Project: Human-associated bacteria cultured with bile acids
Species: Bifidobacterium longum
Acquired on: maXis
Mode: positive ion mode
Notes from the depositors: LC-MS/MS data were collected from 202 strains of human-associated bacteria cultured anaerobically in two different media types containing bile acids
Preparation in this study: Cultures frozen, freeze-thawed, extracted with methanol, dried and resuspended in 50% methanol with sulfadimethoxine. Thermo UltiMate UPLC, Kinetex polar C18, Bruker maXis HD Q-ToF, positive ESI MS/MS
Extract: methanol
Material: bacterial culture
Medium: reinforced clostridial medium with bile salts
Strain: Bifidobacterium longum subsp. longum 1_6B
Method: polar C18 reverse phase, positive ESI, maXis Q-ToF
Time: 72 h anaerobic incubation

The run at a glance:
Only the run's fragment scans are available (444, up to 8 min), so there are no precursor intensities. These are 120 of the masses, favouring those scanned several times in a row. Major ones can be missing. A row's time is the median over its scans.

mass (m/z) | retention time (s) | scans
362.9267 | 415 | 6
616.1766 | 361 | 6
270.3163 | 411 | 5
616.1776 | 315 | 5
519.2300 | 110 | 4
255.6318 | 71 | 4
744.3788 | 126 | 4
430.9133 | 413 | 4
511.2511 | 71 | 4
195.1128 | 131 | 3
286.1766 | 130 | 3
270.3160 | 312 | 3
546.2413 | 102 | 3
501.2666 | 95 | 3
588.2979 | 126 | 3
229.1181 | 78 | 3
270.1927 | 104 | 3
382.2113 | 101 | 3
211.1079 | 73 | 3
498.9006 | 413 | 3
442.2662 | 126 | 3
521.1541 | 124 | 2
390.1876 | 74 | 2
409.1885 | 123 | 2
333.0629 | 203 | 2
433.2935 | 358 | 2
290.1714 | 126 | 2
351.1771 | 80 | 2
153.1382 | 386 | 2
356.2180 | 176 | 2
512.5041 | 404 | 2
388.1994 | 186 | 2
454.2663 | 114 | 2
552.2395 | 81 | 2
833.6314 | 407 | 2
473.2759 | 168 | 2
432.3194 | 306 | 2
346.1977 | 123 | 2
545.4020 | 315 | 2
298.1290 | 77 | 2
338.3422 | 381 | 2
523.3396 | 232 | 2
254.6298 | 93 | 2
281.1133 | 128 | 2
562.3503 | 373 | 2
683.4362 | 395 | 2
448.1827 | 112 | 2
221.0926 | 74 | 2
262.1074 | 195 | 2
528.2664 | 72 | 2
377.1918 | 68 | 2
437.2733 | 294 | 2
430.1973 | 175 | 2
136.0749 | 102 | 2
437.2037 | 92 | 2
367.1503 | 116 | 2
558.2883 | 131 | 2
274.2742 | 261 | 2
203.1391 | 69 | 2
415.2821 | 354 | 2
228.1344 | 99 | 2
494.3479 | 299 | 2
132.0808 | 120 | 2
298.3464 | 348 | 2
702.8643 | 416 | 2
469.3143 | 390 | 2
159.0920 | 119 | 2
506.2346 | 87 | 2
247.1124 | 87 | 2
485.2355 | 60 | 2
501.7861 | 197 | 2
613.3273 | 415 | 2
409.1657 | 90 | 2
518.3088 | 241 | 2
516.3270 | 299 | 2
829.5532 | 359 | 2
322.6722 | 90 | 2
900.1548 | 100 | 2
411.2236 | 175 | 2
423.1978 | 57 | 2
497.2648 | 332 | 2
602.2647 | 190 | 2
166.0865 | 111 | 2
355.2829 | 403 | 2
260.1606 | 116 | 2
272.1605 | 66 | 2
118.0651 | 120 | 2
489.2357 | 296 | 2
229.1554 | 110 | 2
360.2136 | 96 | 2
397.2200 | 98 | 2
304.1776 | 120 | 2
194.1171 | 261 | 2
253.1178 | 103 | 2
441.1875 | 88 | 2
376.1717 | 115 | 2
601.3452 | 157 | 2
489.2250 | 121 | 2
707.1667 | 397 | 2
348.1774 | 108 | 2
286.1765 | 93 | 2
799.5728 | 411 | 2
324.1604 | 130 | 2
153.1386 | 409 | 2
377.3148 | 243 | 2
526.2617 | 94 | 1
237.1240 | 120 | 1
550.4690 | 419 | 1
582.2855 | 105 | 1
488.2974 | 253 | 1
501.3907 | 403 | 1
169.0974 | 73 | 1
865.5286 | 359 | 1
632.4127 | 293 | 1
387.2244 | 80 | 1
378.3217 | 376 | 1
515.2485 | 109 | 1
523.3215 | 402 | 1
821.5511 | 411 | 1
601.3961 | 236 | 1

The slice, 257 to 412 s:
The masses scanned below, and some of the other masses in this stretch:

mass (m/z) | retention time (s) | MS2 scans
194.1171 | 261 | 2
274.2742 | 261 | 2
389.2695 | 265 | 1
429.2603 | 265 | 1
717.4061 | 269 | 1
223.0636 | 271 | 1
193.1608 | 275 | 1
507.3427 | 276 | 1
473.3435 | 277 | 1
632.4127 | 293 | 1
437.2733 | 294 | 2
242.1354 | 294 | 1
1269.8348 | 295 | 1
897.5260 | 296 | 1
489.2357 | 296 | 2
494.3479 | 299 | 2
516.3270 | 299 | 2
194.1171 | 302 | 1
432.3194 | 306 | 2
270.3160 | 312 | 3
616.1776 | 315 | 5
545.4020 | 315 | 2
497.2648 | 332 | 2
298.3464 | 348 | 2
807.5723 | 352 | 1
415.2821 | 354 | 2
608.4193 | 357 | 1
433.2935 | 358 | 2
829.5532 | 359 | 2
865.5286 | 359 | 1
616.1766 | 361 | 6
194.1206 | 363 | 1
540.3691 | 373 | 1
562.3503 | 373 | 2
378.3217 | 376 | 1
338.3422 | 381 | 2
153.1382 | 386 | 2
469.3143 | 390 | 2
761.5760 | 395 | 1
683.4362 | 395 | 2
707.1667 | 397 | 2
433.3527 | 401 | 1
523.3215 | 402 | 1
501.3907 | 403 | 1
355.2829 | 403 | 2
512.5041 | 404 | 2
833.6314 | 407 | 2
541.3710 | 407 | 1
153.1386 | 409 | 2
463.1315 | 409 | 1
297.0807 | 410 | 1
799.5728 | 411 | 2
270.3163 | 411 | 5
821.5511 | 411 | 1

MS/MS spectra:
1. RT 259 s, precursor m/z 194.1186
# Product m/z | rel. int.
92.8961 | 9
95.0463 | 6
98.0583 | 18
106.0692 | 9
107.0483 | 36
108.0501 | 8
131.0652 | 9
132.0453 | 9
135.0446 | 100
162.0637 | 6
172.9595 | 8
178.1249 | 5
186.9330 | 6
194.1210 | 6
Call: The ion is C11H16NO2+. A better scan would help confirm this.
Chance of each structure:
(4-carboxyphenyl)methyl-trimethylazanium, C[N+](C)(C)Cc1ccc(C(=O)O)cc1 as [M]+: 0.11
2-phenyl-2-(trimethylazaniumyl)acetate, C[N+](C)(C)C(C(=O)[O-])c1ccccc1 as [M+H]+: 0.03
C[N+](C)(C)CC(=O)c1ccc(O)cc1 as [M]+ (in silico): 0.03
other: 0.83
Annotated peaks:
107.0483 = C7H7O+ (loss of C4H9NO)
132.0453 = C8H6NO+
135.0446 = C8H7O2+ (loss of C3H9N)

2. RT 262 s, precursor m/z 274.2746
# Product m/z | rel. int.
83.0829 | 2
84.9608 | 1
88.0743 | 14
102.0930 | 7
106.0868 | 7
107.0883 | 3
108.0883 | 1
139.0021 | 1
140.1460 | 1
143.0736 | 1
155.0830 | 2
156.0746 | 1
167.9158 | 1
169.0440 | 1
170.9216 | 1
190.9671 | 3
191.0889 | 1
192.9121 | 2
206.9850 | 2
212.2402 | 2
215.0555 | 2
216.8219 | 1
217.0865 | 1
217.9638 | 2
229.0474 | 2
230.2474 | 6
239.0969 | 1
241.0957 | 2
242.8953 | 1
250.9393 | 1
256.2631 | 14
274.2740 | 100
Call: [M+H]+ of C16H35NO2; a weak lead is Lauryldiethanolamine, CCCCCCCCCCCCN(CCO)CCO or something close to it.

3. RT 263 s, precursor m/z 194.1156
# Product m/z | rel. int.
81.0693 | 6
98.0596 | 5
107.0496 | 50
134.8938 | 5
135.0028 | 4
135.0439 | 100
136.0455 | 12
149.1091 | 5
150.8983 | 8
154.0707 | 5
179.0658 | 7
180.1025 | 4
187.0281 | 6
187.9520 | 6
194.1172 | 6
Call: By mass alone: 81.0693 C6H9+. Formula: undetermined. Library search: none.

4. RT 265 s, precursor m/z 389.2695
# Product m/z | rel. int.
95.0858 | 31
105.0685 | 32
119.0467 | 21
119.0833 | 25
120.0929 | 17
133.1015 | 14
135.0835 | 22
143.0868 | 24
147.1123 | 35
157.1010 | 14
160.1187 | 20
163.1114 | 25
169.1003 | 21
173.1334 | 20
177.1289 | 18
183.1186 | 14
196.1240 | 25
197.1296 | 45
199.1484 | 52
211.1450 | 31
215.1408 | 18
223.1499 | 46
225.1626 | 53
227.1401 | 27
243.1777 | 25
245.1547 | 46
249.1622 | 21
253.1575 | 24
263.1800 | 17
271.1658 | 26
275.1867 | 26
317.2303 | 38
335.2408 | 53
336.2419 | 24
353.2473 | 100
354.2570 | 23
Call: Mass differences fit 2 H2O to 353.2473. By mass alone: 173.1334 C13H17+, 157.1010 C12H13+, 147.1123 C6H15N2O2+, 133.1015 C10H13+, 95.0858 C7H11+. Formula: undetermined. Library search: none.

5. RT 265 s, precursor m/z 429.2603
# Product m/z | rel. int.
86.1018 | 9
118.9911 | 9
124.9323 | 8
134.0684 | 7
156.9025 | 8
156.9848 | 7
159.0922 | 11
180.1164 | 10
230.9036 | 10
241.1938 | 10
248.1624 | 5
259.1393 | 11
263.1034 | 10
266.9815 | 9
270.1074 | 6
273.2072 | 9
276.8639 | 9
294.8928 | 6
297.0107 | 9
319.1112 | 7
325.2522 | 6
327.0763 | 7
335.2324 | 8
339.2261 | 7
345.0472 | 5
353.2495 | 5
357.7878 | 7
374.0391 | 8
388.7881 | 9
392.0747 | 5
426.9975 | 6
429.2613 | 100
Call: The ion is C24H38NaO5+. A better scan would help confirm this.

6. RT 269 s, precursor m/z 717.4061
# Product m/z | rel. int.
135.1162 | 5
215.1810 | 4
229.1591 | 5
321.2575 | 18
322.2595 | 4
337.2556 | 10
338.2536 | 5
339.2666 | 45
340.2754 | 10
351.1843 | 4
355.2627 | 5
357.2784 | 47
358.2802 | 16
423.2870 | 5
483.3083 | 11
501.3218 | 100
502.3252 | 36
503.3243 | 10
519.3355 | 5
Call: Likely formula C36H60O14 ([M+H]+, ion C36H61O14+).

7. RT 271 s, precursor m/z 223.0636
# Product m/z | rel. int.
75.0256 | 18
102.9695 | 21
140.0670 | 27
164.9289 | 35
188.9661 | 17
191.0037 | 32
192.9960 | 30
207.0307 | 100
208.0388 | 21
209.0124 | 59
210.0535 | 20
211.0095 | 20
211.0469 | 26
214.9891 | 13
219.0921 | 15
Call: Ion formula probably C9H19S3+. A better scan would help confirm this. Some main peaks are unassigned, so the spectrum may be mixed.

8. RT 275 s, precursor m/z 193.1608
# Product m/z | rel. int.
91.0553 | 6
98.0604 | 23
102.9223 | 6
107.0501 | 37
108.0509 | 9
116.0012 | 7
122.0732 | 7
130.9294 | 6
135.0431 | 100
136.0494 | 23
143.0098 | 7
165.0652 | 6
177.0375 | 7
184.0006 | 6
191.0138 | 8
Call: By mass alone: 107.0501 C7H7O+. Formula: undetermined. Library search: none.

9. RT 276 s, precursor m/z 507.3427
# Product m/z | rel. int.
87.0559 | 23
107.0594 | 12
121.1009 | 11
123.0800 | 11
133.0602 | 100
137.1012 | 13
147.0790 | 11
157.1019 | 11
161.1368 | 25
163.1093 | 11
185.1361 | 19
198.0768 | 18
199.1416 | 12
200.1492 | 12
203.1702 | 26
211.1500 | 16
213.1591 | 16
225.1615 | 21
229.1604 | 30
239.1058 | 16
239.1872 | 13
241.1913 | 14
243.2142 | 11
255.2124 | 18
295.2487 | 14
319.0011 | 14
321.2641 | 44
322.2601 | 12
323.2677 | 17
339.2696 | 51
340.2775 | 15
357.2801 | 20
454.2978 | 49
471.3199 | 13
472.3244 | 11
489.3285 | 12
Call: [M+H]+ of C28H46N2O6; a weak lead is Asn-DCA, CC(CCC(=O)NC(CC(N)=O)C(=O)O)C1CCC2C3CCC4CC(O)CCC4(C)C3CC(O)C12C or something close to it. Class: Steroids and steroid derivatives.
Chance of each structure for C28H46N2O6 [M+H]+:
Asn-DCA, CC(CCC(=O)NC(CC(N)=O)C(=O)O)C1CCC2C3CCC4CC(O)CCC4(C)C3CC(O)C12C: 0.09
Asn-UDCA, CC(CCC(=O)NC(CC(N)=O)C(=O)O)C1CCC2C3C(O)CC4CC(O)CCC4(C)C3CCC12C: 0.05
other: 0.86
Annotated peaks:
87.0559 = C3H7N2O+
107.0594 = C6H7N2+
121.1009 = C9H13+
123.0800 = C8H11O+
133.0602 = C4H9N2O3+
157.1019 = C12H13+
198.0768 = C9H12NO4+
213.1591 = C11H21N2O2+
239.1058 = C16H15O2+
241.1913 = C13H25N2O2+
321.2641 = C17H37O5+
322.2601 = C16H36NO5+
323.2677 = C19H35N2O2+
339.2696 = C24H35O+
340.2775 = C24H36O+•
357.2801 = C24H37O2+
454.2978 = C28H40NO4+ (loss of 2 H2O + NH3)
471.3199 = C28H43N2O4+ (loss of 2 H2O)

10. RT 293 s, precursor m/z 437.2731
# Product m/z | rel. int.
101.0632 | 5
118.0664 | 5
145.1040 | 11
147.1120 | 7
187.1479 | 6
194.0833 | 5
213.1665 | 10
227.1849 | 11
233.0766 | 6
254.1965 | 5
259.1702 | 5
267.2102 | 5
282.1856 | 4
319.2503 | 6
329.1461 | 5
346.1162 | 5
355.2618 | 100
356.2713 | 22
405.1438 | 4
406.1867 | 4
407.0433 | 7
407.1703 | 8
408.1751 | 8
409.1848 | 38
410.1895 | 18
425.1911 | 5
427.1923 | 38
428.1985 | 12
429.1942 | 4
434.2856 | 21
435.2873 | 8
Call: Ion formula probably C25H41O4S+. A better scan would help confirm this.

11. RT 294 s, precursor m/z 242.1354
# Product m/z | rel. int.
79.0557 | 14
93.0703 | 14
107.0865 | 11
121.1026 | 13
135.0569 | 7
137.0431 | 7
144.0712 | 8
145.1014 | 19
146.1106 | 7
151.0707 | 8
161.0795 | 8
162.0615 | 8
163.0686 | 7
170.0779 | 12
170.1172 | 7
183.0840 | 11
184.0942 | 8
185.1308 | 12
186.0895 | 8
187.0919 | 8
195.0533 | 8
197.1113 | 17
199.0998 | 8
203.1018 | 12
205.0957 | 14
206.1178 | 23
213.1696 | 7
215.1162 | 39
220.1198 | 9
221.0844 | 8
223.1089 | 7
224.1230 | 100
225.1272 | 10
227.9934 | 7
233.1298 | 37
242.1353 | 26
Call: Formula: undetermined. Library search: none.

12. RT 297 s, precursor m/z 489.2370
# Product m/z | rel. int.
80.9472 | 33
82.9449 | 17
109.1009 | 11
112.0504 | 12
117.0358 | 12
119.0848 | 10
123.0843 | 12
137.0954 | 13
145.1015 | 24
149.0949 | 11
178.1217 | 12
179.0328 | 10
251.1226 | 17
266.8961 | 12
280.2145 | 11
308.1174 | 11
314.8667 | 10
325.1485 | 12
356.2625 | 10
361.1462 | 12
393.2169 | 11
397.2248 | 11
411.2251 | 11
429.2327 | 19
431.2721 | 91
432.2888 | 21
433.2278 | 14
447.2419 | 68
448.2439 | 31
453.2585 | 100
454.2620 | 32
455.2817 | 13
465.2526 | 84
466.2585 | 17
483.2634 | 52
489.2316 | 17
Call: Mass differences fit HCl to 453.2585. By mass alone: 145.1015 C11H13+, 119.0848 C9H11+, 109.1009 C8H13+. Formula: undetermined. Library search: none.

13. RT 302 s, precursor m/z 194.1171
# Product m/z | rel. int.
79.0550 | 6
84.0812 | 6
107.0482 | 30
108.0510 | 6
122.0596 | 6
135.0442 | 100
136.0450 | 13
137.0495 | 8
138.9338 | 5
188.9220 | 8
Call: The ion is C11H16NO2+.
Annotated peaks:
79.0550 = C6H7+
84.0812 = C5H10N+
107.0482 = C7H7O+ (loss of C4H9NO)
122.0596 = C7H8NO+ (loss of C4H8O)
135.0442 = C8H7O2+ (loss of C3H9N)

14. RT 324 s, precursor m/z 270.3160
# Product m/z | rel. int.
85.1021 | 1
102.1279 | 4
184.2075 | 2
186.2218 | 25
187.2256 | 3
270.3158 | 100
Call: The ion is C18H40N+. Class: Organonitrogen compounds.
Annotated peaks:
85.1021 = C6H13+
102.1279 = C6H16N+
186.2218 = C12H28N+ (loss of C6H12)
270.3158 = C18H40N+ precursor

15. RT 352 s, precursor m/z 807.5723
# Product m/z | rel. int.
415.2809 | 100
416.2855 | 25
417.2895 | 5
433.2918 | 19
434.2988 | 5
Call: The ion is C48H80NaO8+. Class: Steroids and steroid derivatives.
Annotated peaks:
415.2809 = C24H40NaO4+
433.2918 = C24H42NaO5+

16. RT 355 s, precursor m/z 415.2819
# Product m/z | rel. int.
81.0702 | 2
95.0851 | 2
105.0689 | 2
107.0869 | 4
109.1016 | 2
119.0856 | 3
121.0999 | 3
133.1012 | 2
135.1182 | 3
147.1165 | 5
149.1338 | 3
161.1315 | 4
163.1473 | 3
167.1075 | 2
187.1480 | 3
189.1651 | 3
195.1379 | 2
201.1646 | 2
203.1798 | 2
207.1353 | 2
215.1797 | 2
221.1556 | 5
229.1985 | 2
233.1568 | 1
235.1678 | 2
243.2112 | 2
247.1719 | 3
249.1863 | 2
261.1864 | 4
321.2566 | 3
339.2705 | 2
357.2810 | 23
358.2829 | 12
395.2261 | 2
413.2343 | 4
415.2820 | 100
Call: Neutral formula C24H40O4 ([M+Na]+); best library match Deoxycholic acid, SMILES CC(CCC(=O)O)C1CCC2C3CCC4CC(O)CCC4(C)C3CC(O)C12C. Ambiguous: Isodeoxycholic acid (CC(CCC(=O)O)C1CCC2C3C(O)CC4CCCCC4(C)C3CC(O)C12C) fits too. Belongs to Lipids and lipid-like molecules / Steroids and steroid derivatives.
Annotated peaks:
95.0851 = C7H11+
105.0689 = C8H9+
109.1016 = C8H13+
119.0856 = C9H11+
133.1012 = C10H13+
147.1165 = C11H15+
161.1315 = C12H17+
163.1473 = C12H19+
167.1075 = C10H15O2+
187.1480 = C14H19+
195.1379 = C12H19O2+
201.1646 = C15H21+
203.1798 = C15H23+
207.1353 = C11H20NaO2+
215.1797 = C16H23+
243.2112 = C18H27+
249.1863 = C16H25O2+
261.1864 = C17H25O2+
415.2820 = C24H40NaO4+ precursor

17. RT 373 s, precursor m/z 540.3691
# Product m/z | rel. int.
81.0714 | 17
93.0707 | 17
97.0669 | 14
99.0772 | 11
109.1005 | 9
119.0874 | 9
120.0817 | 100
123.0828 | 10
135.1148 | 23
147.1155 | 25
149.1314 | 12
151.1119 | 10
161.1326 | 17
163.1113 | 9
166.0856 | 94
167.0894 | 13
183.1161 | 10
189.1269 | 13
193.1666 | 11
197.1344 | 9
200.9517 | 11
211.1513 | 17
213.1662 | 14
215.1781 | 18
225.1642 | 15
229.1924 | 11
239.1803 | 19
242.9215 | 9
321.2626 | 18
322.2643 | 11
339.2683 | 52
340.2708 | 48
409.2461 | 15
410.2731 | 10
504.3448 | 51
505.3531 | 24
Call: Likely formula C33H49NO5 ([M+H]+, ion C33H50NO5+). Class: Steroids and steroid derivatives.
Chance of each structure for C33H49NO5 [M+H]+:
Phenylalanine conjugated chenodeoxycholic acid, CC(CCC(=O)NC(Cc1ccccc1)C(=O)O)C1CCC2C3C(O)CC4CC(O)CCC4(C)C3CCC12C: 0.14
Phe-DCA, CC(CCC(=O)NC(Cc1ccccc1)C(=O)O)C1CCC2C3CCC4CC(O)CCC4(C)C3CC(O)C12C: 0.04
CC(CCC(=O)NC(Cc1ccccc1)C(=O)O)C1CCC2C3CCC4C(O)C(O)CCC4(C)C3CCC12C (in silico): 0.03
other: 0.79
Annotated peaks:
93.0707 = C7H9+
109.1005 = C8H13+
120.0817 = C8H10N+
151.1119 = C10H15O+
161.1326 = C12H17+
163.1113 = C11H15O+
166.0856 = C9H12NO2+
183.1161 = C14H15+
189.1269 = C13H17O+
215.1781 = C16H23+
225.1642 = C17H21+
239.1803 = C18H23+
321.2626 = C17H37O5+
322.2643 = C24H34+•
339.2683 = C24H35O+
504.3448 = C33H46NO3+ (loss of 2 H2O)
505.3531 = C33H47NO3+•

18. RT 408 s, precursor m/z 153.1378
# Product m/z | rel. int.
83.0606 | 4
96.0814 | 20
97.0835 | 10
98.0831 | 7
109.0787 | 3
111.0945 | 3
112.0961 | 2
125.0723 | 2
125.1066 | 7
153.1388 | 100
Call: The ion is C9H17N2+. Class: Azepanes.
Annotated peaks:
83.0606 = C4H7N2+ (loss of C5H10)
96.0814 = C6H10N+ (loss of C3H7N)
125.1066 = C7H13N2+ (loss of C2H4)
153.1388 = C9H17N2+ precursor

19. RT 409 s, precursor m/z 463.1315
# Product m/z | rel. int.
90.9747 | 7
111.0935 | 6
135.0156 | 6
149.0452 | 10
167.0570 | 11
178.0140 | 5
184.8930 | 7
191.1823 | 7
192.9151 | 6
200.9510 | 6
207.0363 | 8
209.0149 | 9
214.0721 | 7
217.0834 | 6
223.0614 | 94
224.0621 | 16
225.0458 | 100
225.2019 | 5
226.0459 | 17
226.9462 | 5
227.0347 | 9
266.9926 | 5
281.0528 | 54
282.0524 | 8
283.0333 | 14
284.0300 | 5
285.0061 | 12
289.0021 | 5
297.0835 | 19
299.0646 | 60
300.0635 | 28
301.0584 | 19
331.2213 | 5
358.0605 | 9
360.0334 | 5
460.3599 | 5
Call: Formula: undetermined. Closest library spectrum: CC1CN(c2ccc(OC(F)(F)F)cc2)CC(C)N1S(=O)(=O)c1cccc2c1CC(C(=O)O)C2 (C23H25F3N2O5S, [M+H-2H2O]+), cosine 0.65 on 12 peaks; too weak to name it.

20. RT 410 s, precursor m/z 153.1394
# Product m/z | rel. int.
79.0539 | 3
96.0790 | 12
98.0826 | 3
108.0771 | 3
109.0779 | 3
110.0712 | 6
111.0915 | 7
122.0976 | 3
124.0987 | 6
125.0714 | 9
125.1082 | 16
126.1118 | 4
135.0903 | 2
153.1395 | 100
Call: The ion is C9H17N2+. A better scan would help confirm this.

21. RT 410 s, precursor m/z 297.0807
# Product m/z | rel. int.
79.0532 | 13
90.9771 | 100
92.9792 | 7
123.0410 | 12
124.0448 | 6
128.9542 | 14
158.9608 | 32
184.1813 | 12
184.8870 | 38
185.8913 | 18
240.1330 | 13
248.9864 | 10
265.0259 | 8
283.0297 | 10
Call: Likely inorganic or metal-containing ion.

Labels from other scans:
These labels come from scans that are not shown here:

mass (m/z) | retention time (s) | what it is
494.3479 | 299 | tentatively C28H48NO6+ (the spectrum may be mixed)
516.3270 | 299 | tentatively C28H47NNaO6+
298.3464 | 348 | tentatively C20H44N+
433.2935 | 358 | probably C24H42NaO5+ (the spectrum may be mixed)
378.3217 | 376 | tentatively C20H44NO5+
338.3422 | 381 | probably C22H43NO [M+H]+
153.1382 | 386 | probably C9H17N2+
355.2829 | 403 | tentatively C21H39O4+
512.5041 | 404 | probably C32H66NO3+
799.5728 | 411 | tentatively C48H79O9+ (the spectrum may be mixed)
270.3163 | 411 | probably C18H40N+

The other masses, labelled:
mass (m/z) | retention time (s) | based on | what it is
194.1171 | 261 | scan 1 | probably C11H16NO2+
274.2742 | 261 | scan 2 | tentatively Lauryldiethanolamine or an isomer, C16H35NO2 [M+H]+, usually a lab contaminant
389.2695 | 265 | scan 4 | unlabelled
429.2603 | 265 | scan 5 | probably C24H38NaO5+
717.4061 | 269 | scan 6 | probably C36H60O14 [M+H]+
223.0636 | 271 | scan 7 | tentatively C9H19S3+ (the spectrum may be mixed)
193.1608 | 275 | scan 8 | unlabelled
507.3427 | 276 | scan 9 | tentatively Asn-DCA or an isomer, C28H46N2O6 [M+H]+
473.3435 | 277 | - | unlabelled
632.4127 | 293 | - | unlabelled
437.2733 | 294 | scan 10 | tentatively C25H41O4S+
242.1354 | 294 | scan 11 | unlabelled
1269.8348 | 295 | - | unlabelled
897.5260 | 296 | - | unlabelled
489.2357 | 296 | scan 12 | unlabelled
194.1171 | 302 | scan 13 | C11H16NO2+
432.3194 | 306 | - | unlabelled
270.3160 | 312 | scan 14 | C18H40N+
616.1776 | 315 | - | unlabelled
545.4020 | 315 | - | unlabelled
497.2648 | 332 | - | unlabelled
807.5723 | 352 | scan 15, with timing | probably [2M+Na]+ of the molecule that gives 415.2821 (putatively Deoxycholic acid or an isomer)
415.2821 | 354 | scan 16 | putatively Deoxycholic acid or an isomer, C24H40O4 [M+Na]+
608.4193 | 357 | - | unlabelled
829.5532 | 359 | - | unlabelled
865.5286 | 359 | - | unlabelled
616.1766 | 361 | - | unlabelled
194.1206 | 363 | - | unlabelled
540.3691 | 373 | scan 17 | probably C33H49NO5 [M+H]+
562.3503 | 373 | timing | probably [M+Na]+ of the molecule that gives 540.3691 (C33H49NO5)
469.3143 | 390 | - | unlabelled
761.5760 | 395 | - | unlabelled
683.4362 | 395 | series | likely a PEG-type polymer or detergent, in a series with steps of C2H4O
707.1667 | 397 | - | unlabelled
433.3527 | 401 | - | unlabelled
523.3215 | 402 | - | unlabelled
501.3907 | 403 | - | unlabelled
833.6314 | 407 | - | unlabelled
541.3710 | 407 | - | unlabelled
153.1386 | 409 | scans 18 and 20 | C9H17N2+
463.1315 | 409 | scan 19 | unlabelled
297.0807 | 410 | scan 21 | probably an inorganic or metal-containing ion
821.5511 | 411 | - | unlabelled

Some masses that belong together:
- At 354 s, 2 masses probably come from one molecule, putatively Deoxycholic acid or an isomer (C24H40O4): 415.2821 [M+Na]+ and 807.5723 [2M+Na]+.
- At 373 s, 2 masses probably come from one molecule, C33H49NO5: 540.3691 [M+H]+ and 562.3503 [M+Na]+.